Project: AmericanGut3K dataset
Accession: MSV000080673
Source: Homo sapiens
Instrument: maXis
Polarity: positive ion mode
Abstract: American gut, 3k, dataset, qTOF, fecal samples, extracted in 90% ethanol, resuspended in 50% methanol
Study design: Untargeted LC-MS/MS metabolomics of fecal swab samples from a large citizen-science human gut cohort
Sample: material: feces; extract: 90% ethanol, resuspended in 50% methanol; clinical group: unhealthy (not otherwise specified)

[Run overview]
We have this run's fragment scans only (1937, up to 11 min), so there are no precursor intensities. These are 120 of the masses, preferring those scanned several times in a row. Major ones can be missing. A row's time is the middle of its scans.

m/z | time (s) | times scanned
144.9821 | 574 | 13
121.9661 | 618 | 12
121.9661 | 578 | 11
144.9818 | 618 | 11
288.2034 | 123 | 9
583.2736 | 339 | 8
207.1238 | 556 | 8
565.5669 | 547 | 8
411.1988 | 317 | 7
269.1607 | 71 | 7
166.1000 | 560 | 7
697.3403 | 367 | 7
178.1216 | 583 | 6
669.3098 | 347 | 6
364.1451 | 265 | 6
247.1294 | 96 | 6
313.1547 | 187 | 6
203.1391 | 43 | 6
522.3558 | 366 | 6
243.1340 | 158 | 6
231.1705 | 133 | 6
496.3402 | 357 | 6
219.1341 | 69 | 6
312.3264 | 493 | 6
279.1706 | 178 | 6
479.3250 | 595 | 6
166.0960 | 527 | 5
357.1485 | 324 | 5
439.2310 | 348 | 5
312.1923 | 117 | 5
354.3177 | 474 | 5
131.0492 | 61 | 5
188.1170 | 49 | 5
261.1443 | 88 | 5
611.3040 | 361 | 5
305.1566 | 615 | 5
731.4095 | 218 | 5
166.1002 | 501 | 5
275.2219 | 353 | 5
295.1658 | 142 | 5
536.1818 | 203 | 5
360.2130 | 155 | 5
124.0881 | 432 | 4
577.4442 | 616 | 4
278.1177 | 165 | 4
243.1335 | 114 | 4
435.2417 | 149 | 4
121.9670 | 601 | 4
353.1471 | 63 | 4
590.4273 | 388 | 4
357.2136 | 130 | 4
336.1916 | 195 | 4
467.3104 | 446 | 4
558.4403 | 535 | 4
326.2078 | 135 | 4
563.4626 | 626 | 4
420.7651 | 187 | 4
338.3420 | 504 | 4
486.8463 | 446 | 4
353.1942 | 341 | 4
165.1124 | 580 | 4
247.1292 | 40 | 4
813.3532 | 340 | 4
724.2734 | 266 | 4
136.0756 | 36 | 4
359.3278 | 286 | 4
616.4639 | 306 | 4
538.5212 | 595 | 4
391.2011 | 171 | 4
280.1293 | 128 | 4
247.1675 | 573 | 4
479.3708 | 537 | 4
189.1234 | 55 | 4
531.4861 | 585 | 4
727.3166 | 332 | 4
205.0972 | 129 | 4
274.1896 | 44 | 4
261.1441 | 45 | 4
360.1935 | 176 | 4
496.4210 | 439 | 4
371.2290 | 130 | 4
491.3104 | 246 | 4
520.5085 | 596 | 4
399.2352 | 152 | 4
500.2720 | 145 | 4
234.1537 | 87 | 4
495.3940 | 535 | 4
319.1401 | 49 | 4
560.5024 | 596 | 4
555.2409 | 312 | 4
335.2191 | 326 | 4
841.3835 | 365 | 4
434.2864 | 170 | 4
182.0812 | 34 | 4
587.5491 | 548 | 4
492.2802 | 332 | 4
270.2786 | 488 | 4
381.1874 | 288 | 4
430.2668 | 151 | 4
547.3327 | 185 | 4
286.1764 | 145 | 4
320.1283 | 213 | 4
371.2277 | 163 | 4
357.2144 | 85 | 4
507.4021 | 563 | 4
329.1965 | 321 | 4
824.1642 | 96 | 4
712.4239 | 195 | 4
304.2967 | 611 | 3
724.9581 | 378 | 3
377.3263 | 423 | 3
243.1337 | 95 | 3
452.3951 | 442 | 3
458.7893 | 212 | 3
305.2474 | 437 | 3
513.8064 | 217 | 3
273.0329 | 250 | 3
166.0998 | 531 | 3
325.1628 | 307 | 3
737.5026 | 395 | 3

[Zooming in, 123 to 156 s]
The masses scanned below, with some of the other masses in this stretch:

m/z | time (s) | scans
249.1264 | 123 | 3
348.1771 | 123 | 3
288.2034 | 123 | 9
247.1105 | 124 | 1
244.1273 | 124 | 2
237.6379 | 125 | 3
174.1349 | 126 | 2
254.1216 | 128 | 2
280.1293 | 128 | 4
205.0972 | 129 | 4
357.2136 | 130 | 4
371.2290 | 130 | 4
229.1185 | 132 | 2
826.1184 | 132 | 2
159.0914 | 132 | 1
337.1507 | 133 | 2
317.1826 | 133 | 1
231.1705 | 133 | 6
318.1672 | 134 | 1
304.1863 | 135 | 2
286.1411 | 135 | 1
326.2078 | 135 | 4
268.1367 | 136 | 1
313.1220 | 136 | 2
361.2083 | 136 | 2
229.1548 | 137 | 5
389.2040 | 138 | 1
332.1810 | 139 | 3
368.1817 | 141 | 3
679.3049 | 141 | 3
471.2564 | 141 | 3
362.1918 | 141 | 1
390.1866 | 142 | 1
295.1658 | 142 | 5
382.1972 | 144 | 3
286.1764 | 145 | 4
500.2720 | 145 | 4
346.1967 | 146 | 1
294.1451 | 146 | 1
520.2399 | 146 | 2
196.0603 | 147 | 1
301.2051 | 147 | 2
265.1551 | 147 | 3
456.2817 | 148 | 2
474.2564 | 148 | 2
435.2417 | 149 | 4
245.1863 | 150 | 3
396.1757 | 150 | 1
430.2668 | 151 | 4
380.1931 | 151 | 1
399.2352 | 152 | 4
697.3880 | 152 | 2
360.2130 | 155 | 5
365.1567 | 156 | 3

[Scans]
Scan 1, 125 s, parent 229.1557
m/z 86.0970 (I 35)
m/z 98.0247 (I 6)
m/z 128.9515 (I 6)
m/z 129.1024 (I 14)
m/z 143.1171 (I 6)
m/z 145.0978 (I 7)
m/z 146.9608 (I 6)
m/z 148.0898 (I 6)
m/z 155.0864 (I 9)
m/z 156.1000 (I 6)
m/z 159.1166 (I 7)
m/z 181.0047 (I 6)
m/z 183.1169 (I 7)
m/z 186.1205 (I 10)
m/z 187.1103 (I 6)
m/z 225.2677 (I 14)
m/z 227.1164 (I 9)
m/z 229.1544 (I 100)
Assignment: Composition C11H21N2O3+; not identified further. A better scan would help confirm this.

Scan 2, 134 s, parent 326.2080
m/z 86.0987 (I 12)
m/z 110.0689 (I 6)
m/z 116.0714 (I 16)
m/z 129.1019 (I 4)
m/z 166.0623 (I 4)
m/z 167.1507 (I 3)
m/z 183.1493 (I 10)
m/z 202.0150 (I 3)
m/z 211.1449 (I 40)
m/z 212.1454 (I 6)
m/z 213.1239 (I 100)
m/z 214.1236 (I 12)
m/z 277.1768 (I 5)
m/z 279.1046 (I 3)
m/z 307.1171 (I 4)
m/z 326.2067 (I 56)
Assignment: Likely formula C16H27N3O4 ([M+H]+, ion C16H28N3O4+). Class: Polypeptides.
Fragment ions: 326.2067 C16H28N3O4+ (precursor); 214.1236 C14H16NO+; 213.1239 C10H17N2O3+; 211.1449 C11H19N2O2+; 183.1493 C10H19N2O+; 129.1019 C6H13N2O+; 116.0714 C5H10NO2+
Structure candidates for C16H27N3O4 [M+H]+, most likely first: Ile-Pro-Pro, CCC(C)C(N)C(=O)N1CCCC1C(=O)N1CCCC1C(=O)O (0.47); Leu-Pro-Pro, CC(C)CC(N)C(=O)N1CCCC1C(=O)N1CCCC1C(=O)O (0.32); something else (0.21)

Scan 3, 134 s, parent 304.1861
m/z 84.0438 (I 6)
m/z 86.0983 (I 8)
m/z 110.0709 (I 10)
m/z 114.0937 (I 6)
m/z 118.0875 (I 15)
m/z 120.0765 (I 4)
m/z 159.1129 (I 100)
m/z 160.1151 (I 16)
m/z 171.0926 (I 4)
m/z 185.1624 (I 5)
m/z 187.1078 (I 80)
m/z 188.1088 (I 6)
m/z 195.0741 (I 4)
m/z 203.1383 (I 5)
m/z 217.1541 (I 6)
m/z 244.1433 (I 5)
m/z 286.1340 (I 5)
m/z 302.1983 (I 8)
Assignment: Likely formula C13H25N3O5 ([M+H]+, ion C13H26N3O5+).
Fragment ions: 217.1541 C10H21N2O3+ loss of C3H5NO2; 203.1383 C9H19N2O3+; 187.1078 C8H15N2O3+; 171.0926 C11H11N2+; 159.1129 C7H15N2O2+; 120.0765 C3H10N3O2+; 110.0709 C5H8N3+; 84.0438 C4H6NO+
Structure candidates for C13H25N3O5 [M+H]+, most likely first: Ser-Val-Val, CC(C)C(NC(=O)C(NC(=O)C(N)CO)C(C)C)C(=O)O (0.42); something else (0.58)

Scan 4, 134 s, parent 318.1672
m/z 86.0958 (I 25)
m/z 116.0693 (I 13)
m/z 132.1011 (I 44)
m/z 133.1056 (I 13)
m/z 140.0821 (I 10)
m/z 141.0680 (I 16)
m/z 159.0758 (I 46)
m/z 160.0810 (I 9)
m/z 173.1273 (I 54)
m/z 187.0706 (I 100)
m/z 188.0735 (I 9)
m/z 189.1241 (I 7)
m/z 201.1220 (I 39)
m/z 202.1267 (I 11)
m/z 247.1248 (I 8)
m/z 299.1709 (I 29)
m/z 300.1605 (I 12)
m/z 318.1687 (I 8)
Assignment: Best ion formula, uncertain: C13H24N3O6+. A better scan would help confirm this.
Fragment ions: 318.1687 C13H24N3O6+ (precursor); 189.1241 C8H17N2O3+; 187.0706 C7H11N2O4+; 159.0758 C6H11N2O3+; 140.0821 C6H10N3O+; 132.1011 C6H14NO2+; 86.0958 C5H12N+
Structure candidates for C13H23N3O6 [M+H]+, most likely first: Leu-Asp-Ala, CC(C)CC(N)C(=O)NC(CC(=O)O)C(=O)NC(C)C(=O)O (0.15); Ile-Asp-Ala, CCC(C)C(N)C(=O)NC(CC(=O)O)C(=O)NC(C)C(=O)O (0.07); something else (0.78)

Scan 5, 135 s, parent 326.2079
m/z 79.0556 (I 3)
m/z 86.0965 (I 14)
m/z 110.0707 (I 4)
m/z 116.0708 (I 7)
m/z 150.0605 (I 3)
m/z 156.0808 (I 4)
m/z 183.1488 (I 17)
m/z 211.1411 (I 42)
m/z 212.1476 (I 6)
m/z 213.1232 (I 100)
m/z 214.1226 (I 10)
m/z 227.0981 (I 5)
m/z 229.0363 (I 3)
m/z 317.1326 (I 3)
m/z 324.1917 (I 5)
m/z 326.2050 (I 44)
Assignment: Likely formula C16H27N3O4 ([M+H]+, ion C16H28N3O4+). Class: Polypeptides.
Fragment ions: 326.2050 C16H28N3O4+ (precursor); 214.1226 C14H16NO+; 213.1232 C10H17N2O3+; 183.1488 C10H19N2O+; 156.0808 C11H10N+; 116.0708 C5H10NO2+; 86.0965 C5H12N+
Structure candidates for C16H27N3O4 [M+H]+, most likely first: Ile-Pro-Pro, CCC(C)C(N)C(=O)N1CCCC1C(=O)N1CCCC1C(=O)O (0.47); Leu-Pro-Pro, CC(C)CC(N)C(=O)N1CCCC1C(=O)N1CCCC1C(=O)O (0.32); something else (0.21)

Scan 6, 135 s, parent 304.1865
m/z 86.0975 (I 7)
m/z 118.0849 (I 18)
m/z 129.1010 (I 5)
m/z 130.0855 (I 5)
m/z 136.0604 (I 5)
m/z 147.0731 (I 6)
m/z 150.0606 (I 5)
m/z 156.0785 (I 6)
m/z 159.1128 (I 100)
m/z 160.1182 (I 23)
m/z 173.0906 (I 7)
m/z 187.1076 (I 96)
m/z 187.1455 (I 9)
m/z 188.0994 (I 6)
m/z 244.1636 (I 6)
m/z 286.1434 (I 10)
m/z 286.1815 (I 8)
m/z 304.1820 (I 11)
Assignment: Likely formula C13H25N3O5 ([M+H]+, ion C13H26N3O5+).
Fragment ions: 187.1455 C9H19N2O2+; 187.1076 C8H15N2O3+; 159.1128 C7H15N2O2+; 136.0604 C4H10NO4+; 130.0855 C6H12NO2+; 86.0975 C5H12N+
Structure candidates for C13H25N3O5 [M+H]+, most likely first: Ser-Val-Val, CC(C)C(NC(=O)C(NC(=O)C(N)CO)C(C)C)C(=O)O (0.42); something else (0.58)

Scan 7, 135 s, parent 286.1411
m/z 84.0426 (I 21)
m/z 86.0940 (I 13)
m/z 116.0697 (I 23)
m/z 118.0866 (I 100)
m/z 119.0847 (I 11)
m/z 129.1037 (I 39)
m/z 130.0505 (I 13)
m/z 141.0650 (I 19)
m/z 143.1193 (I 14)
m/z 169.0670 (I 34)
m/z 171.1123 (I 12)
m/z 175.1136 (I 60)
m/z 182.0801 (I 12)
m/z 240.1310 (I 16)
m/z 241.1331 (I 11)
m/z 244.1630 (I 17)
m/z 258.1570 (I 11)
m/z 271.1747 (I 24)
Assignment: Best ion formula, uncertain: C12H20N3O5+. A better scan would help confirm this.

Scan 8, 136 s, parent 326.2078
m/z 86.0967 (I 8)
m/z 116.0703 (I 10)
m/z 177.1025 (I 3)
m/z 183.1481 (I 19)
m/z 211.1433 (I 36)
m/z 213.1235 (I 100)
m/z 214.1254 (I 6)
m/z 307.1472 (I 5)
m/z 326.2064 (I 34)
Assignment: Likely formula C16H27N3O4 ([M+H]+, ion C16H28N3O4+). Class: Polypeptides.
Fragment ions: 326.2064 C16H28N3O4+ (precursor); 213.1235 C10H17N2O3+; 211.1433 C11H19N2O2+; 116.0703 C5H10NO2+; 86.0967 C5H12N+
Structure candidates for C16H27N3O4 [M+H]+, most likely first: Ile-Pro-Pro, CCC(C)C(N)C(=O)N1CCCC1C(=O)N1CCCC1C(=O)O (0.47); Leu-Pro-Pro, CC(C)CC(N)C(=O)N1CCCC1C(=O)N1CCCC1C(=O)O (0.32); something else (0.21)

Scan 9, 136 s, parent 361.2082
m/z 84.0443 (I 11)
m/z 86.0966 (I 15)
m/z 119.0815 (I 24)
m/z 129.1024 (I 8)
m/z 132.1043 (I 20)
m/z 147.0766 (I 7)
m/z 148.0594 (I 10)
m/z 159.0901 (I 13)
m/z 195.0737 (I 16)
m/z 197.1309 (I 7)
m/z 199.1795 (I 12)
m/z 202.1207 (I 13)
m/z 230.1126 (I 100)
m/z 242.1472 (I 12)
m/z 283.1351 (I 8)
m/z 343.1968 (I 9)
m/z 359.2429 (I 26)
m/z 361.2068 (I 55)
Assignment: Best ion formula, uncertain: C15H29N4O6+.
Fragment ions: 361.2068 C15H29N4O6+ (precursor); 343.1968 C15H27N4O5+ loss of H2O; 230.1126 C9H16N3O4+; 199.1795 C11H23N2O+; 147.0766 C5H11N2O3+; 129.1024 C6H13N2O+; 119.0815 C4H11N2O2+; 86.0966 C5H12N+; 84.0443 C4H6NO+
Structure candidates for C15H28N4O6 [M+H]+, most likely first: Thr-Gln-Ile, CCC(C)C(NC(=O)C(CCC(N)=O)NC(=O)C(N)C(C)O)C(=O)O (0.08); Gln-Thr-Ile, CCC(C)C(NC(=O)C(NC(=O)C(N)CCC(N)=O)C(C)O)C(=O)O (0.07); Gln-Thr-Leu, CC(C)CC(NC(=O)C(NC(=O)C(N)CCC(N)=O)C(C)O)C(=O)O (0.06); Thr-Gln-Leu, CC(C)CC(NC(=O)C(CCC(N)=O)NC(=O)C(N)C(C)O)C(=O)O (0.03); something else (0.76)

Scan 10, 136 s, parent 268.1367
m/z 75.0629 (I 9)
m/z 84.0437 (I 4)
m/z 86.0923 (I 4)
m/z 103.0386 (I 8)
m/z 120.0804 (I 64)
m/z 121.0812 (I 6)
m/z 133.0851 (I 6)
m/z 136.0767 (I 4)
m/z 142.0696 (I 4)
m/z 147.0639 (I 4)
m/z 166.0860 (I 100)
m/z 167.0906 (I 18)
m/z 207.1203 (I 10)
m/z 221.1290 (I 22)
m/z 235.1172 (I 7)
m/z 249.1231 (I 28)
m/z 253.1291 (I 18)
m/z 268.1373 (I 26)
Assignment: By mass alone: 120.0804 C8H10N+. Possible markers: 120.0804 (phenylalanine immonium). Candidate ion formulas, none certain: C14H22NO2S+ 0.36. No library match.

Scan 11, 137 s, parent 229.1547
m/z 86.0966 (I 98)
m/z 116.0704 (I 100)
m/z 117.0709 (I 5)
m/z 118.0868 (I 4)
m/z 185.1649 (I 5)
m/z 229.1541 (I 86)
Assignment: [M+H]+ of C11H20N2O3; a weak lead is H-Ile-Pro-OH, CCC(C)C(N)C(=O)N1CCCC1C(=O)O or something close to it. Class: Carboxylic acids and derivatives.
Fragment ions: 229.1541 C11H21N2O3+ (precursor); 185.1649 C10H21N2O+ loss of CO2; 116.0704 C5H10NO2+; 86.0966 C5H12N+
Structure candidates for C11H20N2O3 [M+H]+, most likely first: H-Ile-Pro-OH, CCC(C)C(N)C(=O)N1CCCC1C(=O)O (0.18); Leucylproline, CC(C)CC(N)C(=O)N1CCCC1C(=O)O (0.14); something else (0.68)

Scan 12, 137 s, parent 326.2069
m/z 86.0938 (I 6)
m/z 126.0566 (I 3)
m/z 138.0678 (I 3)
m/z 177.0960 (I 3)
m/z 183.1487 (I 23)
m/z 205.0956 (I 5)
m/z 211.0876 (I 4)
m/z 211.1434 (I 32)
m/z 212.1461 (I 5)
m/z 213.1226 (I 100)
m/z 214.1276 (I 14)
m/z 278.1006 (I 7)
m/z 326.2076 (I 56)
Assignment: Likely formula C16H27N3O4 ([M+H]+, ion C16H28N3O4+). Class: Polypeptides.
Fragment ions: 326.2076 C16H28N3O4+ (precursor); 213.1226 C10H17N2O3+; 211.1434 C11H19N2O2+; 183.1487 C10H19N2O+
Structure candidates for C16H27N3O4 [M+H]+, most likely first: Ile-Pro-Pro, CCC(C)C(N)C(=O)N1CCCC1C(=O)N1CCCC1C(=O)O (0.47); Leu-Pro-Pro, CC(C)CC(N)C(=O)N1CCCC1C(=O)N1CCCC1C(=O)O (0.32); something else (0.21)

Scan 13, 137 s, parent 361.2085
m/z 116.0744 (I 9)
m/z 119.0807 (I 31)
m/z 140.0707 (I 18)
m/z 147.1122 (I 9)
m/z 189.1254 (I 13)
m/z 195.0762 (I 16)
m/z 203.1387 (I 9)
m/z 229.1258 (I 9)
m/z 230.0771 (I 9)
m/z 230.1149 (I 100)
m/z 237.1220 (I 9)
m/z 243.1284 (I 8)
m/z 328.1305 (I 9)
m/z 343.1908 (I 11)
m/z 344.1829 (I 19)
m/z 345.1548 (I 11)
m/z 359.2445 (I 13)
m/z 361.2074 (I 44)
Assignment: Precursor loses NH3 to 344.1829. By mass alone: 147.1122 C6H15N2O2+, 119.0807 C4H11N2O2+. Candidate ion formulas, none certain: C15H29N4O6+ 0.43. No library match.

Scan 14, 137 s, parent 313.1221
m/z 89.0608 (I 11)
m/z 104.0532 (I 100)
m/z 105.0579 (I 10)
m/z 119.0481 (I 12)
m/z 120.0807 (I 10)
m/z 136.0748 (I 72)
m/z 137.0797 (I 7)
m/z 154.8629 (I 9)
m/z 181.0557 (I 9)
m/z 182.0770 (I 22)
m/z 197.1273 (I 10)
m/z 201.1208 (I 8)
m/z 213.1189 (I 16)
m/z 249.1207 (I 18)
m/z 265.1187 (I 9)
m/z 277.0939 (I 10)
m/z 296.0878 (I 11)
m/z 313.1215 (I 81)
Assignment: Best ion formula, uncertain: C14H21N2O4S+.
Fragment ions: 313.1215 C14H21N2O4S+ (precursor); 265.1187 C13H17N2O4+ loss of CH4S; 182.0770 C10H14OS+•; 136.0748 C8H10NO+; 120.0807 C8H10N+; 104.0532 C4H10NS+
Structure candidates for C14H20N2O4S [M+H]+, most likely first: Methionyl-tyrosine, CSCCC(N)C(=O)NC(Cc1ccc(O)cc1)C(=O)O (0.38); Tyr-Met, CSCCC(NC(=O)C(N)Cc1ccc(O)cc1)C(=O)O (0.08); something else (0.54)

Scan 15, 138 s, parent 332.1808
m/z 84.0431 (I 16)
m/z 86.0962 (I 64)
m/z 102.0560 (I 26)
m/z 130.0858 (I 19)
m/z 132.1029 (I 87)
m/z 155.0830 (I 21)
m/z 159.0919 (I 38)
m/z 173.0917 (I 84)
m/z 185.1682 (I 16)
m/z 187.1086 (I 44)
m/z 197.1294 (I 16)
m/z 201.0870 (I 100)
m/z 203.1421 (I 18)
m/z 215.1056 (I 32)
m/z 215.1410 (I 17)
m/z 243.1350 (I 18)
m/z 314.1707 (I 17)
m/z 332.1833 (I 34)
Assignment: Likely formula C14H25N3O6 ([M+H]+, ion C14H26N3O6+).
Fragment ions: 332.1833 C14H26N3O6+ (precursor); 314.1707 C14H24N3O5+ loss of H2O; 243.1350 C11H19N2O4+ loss of C3H7NO2; 215.1410 C13H17N3+•; 215.1056 C12H13N3O+•; 203.1421 C12H17N3+•; 201.0870 C8H13N2O4+; 197.1294 C10H17N2O2+; 187.1086 C8H15N2O3+; 173.0917 C7H13N2O3+; 159.0919 C10H11N2+; 132.1029 C6H14NO2+; 130.0858 C6H12NO2+; 102.0560 C4H8NO2+; 86.0962 C5H12N+

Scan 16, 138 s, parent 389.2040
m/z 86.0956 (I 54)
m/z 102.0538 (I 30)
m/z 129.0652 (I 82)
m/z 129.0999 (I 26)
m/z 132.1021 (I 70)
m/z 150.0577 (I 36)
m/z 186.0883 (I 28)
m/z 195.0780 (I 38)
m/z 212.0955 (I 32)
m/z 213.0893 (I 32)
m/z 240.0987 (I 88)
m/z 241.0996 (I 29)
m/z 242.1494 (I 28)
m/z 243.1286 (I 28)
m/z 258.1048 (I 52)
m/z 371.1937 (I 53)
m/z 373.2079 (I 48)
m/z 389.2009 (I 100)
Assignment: Precursor loses H2O to 371.1937. By mass alone: 129.0652 C5H9N2O2+, 86.0956 C5H12N+. Possible markers: 86.0956 (leucine or isoleucine immonium). No formula scored well. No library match.

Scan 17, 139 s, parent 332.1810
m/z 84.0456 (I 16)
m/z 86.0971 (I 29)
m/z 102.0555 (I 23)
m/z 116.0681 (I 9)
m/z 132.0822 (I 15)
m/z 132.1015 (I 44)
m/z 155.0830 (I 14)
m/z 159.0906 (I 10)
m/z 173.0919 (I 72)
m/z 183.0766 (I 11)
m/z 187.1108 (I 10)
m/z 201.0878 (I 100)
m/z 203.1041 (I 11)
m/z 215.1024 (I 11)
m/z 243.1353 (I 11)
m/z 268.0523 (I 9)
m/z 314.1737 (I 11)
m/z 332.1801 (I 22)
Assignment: Likely formula C14H25N3O6 ([M+H]+, ion C14H26N3O6+).
Fragment ions: 332.1801 C14H26N3O6+ (precursor); 243.1353 C11H19N2O4+ loss of C3H7NO2; 215.1024 C9H15N2O4+; 203.1041 C8H15N2O4+; 201.0878 C8H13N2O4+; 183.0766 C8H11N2O3+; 173.0919 C7H13N2O3+; 132.1015 C6H14NO2+; 102.0555 C4H8NO2+; 86.0971 C5H12N+

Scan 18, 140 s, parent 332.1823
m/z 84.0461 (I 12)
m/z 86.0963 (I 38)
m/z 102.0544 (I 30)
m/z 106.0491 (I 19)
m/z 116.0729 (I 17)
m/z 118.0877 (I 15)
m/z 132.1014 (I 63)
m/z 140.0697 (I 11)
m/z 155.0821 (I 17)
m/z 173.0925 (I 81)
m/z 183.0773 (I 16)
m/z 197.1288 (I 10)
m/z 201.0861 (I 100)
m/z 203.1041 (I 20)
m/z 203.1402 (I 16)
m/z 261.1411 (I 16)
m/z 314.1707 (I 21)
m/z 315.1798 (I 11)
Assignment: Likely formula C14H25N3O6 ([M+H]+, ion C14H26N3O6+).
Fragment ions: 315.1798 C14H25N3O5+•; 314.1707 C14H24N3O5+ loss of H2O; 203.1402 C9H19N2O3+; 203.1041 C8H15N2O4+; 201.0861 C8H13N2O4+; 197.1288 C10H17N2O2+; 183.0773 C8H11N2O3+; 173.0925 C7H13N2O3+; 155.0821 C7H11N2O2+; 132.1014 C6H14NO2+; 106.0491 C3H8NO3+; 102.0544 C4H8NO2+; 86.0963 C5H12N+

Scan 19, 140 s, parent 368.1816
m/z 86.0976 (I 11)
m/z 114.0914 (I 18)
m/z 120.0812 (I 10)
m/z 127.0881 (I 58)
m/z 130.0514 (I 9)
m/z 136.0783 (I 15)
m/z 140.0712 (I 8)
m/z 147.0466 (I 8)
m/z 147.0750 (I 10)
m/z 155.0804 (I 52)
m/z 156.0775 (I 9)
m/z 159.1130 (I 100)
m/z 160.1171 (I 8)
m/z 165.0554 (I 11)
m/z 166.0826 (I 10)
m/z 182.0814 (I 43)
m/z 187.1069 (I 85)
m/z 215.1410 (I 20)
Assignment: By mass alone: 140.0712 C7H10NO2+, 120.0812 C8H10N+. No formula scored well. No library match.

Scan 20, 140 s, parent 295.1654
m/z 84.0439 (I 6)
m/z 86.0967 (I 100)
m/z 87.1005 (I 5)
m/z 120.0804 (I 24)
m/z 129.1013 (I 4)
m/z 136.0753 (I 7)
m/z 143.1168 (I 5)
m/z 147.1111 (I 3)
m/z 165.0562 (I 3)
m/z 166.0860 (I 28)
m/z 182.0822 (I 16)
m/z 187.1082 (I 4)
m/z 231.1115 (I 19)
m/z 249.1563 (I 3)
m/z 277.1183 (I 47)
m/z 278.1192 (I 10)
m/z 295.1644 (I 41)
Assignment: [M+H]+ of C15H22N2O4; a weak lead is H-Leu-Tyr-OH, CC(C)CC(N)C(=O)NC(Cc1ccc(O)cc1)C(=O)O or something close to it. Class: Carboxylic acids and derivatives.
Fragment ions: 295.1644 C15H23N2O4+ (precursor); 182.0822 C9H12NO3+; 166.0860 C9H12NO2+; 136.0753 C8H10NO+; 120.0804 C8H10N+; 86.0967 C5H12N+; 84.0439 C4H6NO+

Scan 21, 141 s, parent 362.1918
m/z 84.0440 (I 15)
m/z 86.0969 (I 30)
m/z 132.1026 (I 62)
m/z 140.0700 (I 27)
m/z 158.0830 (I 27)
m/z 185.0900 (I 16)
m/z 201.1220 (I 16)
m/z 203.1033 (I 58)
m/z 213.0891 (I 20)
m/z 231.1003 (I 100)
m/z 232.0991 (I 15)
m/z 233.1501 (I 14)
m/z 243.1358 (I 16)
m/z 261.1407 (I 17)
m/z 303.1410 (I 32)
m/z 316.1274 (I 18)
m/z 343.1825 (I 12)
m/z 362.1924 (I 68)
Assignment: Precursor loses C5H7NO3 to 233.1501. By mass alone: 132.1026 C6H14NO2+, 86.0969 C5H12N+, 84.0440 C4H6NO+. Possible markers: 86.0969 (leucine or isoleucine immonium). Candidate ion formulas, none certain: C15H28N3O7+ 0.42. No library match.

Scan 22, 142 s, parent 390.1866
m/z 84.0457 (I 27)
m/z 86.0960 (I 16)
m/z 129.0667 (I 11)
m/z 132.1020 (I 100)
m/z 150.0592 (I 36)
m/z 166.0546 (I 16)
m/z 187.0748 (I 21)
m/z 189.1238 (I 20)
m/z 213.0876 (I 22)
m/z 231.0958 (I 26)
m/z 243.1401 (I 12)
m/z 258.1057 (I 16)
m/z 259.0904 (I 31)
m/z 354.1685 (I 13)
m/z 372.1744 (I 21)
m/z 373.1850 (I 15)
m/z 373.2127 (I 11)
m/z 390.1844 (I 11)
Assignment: By mass alone: 86.0960 C5H12N+. Possible markers: 86.0960 (leucine or isoleucine immonium). No formula scored well. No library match.

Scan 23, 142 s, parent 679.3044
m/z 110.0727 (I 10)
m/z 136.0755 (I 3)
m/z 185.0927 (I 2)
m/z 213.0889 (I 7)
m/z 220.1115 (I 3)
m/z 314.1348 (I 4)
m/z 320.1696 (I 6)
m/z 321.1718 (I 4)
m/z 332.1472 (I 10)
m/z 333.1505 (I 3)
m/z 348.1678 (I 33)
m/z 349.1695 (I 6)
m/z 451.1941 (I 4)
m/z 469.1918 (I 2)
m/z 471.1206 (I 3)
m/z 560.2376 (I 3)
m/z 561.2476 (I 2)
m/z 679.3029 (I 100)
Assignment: Best ion formula, uncertain: C29H43N8O11+.
Fragment ions: 679.3029 C29H43N8O11+ (precursor); 560.2376 C26H34N5O9+; 471.1206 C15H19N8O10+; 220.1115 C16H14N+; 213.0889 C10H9N6+; 185.0927 C8H13N2O3+; 136.0755 C8H10NO+
Structure candidates for C29H42N8O11 [M+H]+, most likely first: CC(C)C(NC(=O)C1CCC(=O)N1)C(=O)NC(Cc1cnc[nH]1)C(=O)N1CCCC1C(=O)NC(CC(=O)O)C(=O)NC(C(=O)O)C(C)O (in silico) (0.11); something else (0.89)

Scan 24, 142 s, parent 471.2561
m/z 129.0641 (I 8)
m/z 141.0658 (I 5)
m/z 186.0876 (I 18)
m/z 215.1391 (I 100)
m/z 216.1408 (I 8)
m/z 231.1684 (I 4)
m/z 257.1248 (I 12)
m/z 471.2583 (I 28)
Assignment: Best ion formula, uncertain: C20H35N6O7+. Class: Polypeptides.
Fragment ions: 471.2583 C20H35N6O7+ (precursor); 257.1248 C10H17N4O4+; 215.1391 C10H19N2O3+; 186.0876 C7H12N3O3+; 141.0658 C6H9N2O2+

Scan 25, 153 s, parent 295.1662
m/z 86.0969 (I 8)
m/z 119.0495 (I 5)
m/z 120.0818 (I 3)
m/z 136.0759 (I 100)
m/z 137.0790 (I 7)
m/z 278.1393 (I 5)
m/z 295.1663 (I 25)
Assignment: Neutral formula C15H22N2O4 ([M+H]+); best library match H-Tyr-Leu-OH, SMILES CC(C)CC(NC(=O)C(N)Cc1ccc(O)cc1)C(=O)O. Ambiguous: H-Tyr-Ile-OH (CCC(C)C(NC(=O)C(N)Cc1ccc(O)cc1)C(=O)O) fits too. (Carboxylic acids and derivatives).
Fragment ions: 295.1663 C15H23N2O4+ (precursor); 278.1393 C15H20NO4+ loss of NH3; 136.0759 C8H10NO+; 119.0495 C8H7O+; 86.0969 C5H12N+

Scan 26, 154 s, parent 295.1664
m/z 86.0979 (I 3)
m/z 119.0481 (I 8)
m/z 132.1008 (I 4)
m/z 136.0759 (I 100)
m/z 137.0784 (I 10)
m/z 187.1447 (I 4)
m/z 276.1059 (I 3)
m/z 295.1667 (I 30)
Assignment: Likely formula C15H22N2O4 ([M+H]+, ion C15H23N2O4+). A better scan would help confirm this.
Fragment ions: 295.1667 C15H23N2O4+ (precursor); 187.1447 C9H19N2O2+; 136.0759 C8H10NO+
Structure candidates for C15H22N2O4 [M+H]+, most likely first: H-Tyr-Leu-OH, CC(C)CC(NC(=O)C(N)Cc1ccc(O)cc1)C(=O)O (0.10); H-Tyr-Ile-OH, CCC(C)C(NC(=O)C(N)Cc1ccc(O)cc1)C(=O)O (0.03); CCCCC(NC(=O)C(N)Cc1ccc(O)cc1)C(=O)O (0.03); something else (0.84)

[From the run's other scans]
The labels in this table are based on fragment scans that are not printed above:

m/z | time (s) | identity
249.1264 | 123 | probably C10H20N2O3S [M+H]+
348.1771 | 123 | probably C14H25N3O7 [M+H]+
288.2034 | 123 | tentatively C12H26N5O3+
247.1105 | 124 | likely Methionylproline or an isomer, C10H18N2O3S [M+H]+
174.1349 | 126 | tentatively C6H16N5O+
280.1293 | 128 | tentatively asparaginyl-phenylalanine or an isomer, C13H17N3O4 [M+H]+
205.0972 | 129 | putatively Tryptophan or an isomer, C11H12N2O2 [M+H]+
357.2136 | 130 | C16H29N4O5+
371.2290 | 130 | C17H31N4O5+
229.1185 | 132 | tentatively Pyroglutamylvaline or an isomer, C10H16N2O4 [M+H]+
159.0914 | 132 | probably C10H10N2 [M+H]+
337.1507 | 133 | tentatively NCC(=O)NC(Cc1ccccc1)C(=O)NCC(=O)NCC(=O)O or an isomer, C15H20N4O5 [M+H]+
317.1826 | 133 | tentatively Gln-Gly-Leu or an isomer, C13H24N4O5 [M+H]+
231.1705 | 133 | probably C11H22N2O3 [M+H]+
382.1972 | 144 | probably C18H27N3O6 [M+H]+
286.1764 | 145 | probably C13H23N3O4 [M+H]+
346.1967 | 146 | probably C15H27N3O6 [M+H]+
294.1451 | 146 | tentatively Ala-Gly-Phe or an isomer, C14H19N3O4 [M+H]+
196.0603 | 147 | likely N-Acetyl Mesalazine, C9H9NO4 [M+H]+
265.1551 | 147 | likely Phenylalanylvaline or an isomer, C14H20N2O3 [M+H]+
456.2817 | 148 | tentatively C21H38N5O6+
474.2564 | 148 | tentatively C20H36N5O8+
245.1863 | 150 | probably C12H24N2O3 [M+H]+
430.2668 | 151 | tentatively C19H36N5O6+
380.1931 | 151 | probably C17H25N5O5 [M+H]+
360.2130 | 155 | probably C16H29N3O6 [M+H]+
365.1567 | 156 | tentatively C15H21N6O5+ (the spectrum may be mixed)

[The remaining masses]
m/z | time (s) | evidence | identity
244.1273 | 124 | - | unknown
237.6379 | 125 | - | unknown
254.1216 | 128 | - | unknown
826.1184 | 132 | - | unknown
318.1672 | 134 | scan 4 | tentatively C13H24N3O6+
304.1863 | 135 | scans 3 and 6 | probably C13H25N3O5 [M+H]+
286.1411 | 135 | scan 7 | tentatively C12H20N3O5+
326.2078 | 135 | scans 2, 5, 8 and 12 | probably C16H27N3O4 [M+H]+
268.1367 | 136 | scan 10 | unknown
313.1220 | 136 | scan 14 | tentatively C14H21N2O4S+
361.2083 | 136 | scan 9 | tentatively C15H29N4O6+
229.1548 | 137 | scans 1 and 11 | tentatively H-Ile-Pro-OH or an isomer, C11H20N2O3 [M+H]+
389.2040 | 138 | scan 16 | unknown
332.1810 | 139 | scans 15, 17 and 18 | probably C14H25N3O6 [M+H]+
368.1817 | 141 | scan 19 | unknown
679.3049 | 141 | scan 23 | tentatively C29H43N8O11+
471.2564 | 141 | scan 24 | tentatively C20H35N6O7+
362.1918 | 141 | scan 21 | unknown
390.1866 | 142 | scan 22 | unknown
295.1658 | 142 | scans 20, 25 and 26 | putatively H-Tyr-Leu-OH or an isomer, C15H22N2O4 [M+H]+
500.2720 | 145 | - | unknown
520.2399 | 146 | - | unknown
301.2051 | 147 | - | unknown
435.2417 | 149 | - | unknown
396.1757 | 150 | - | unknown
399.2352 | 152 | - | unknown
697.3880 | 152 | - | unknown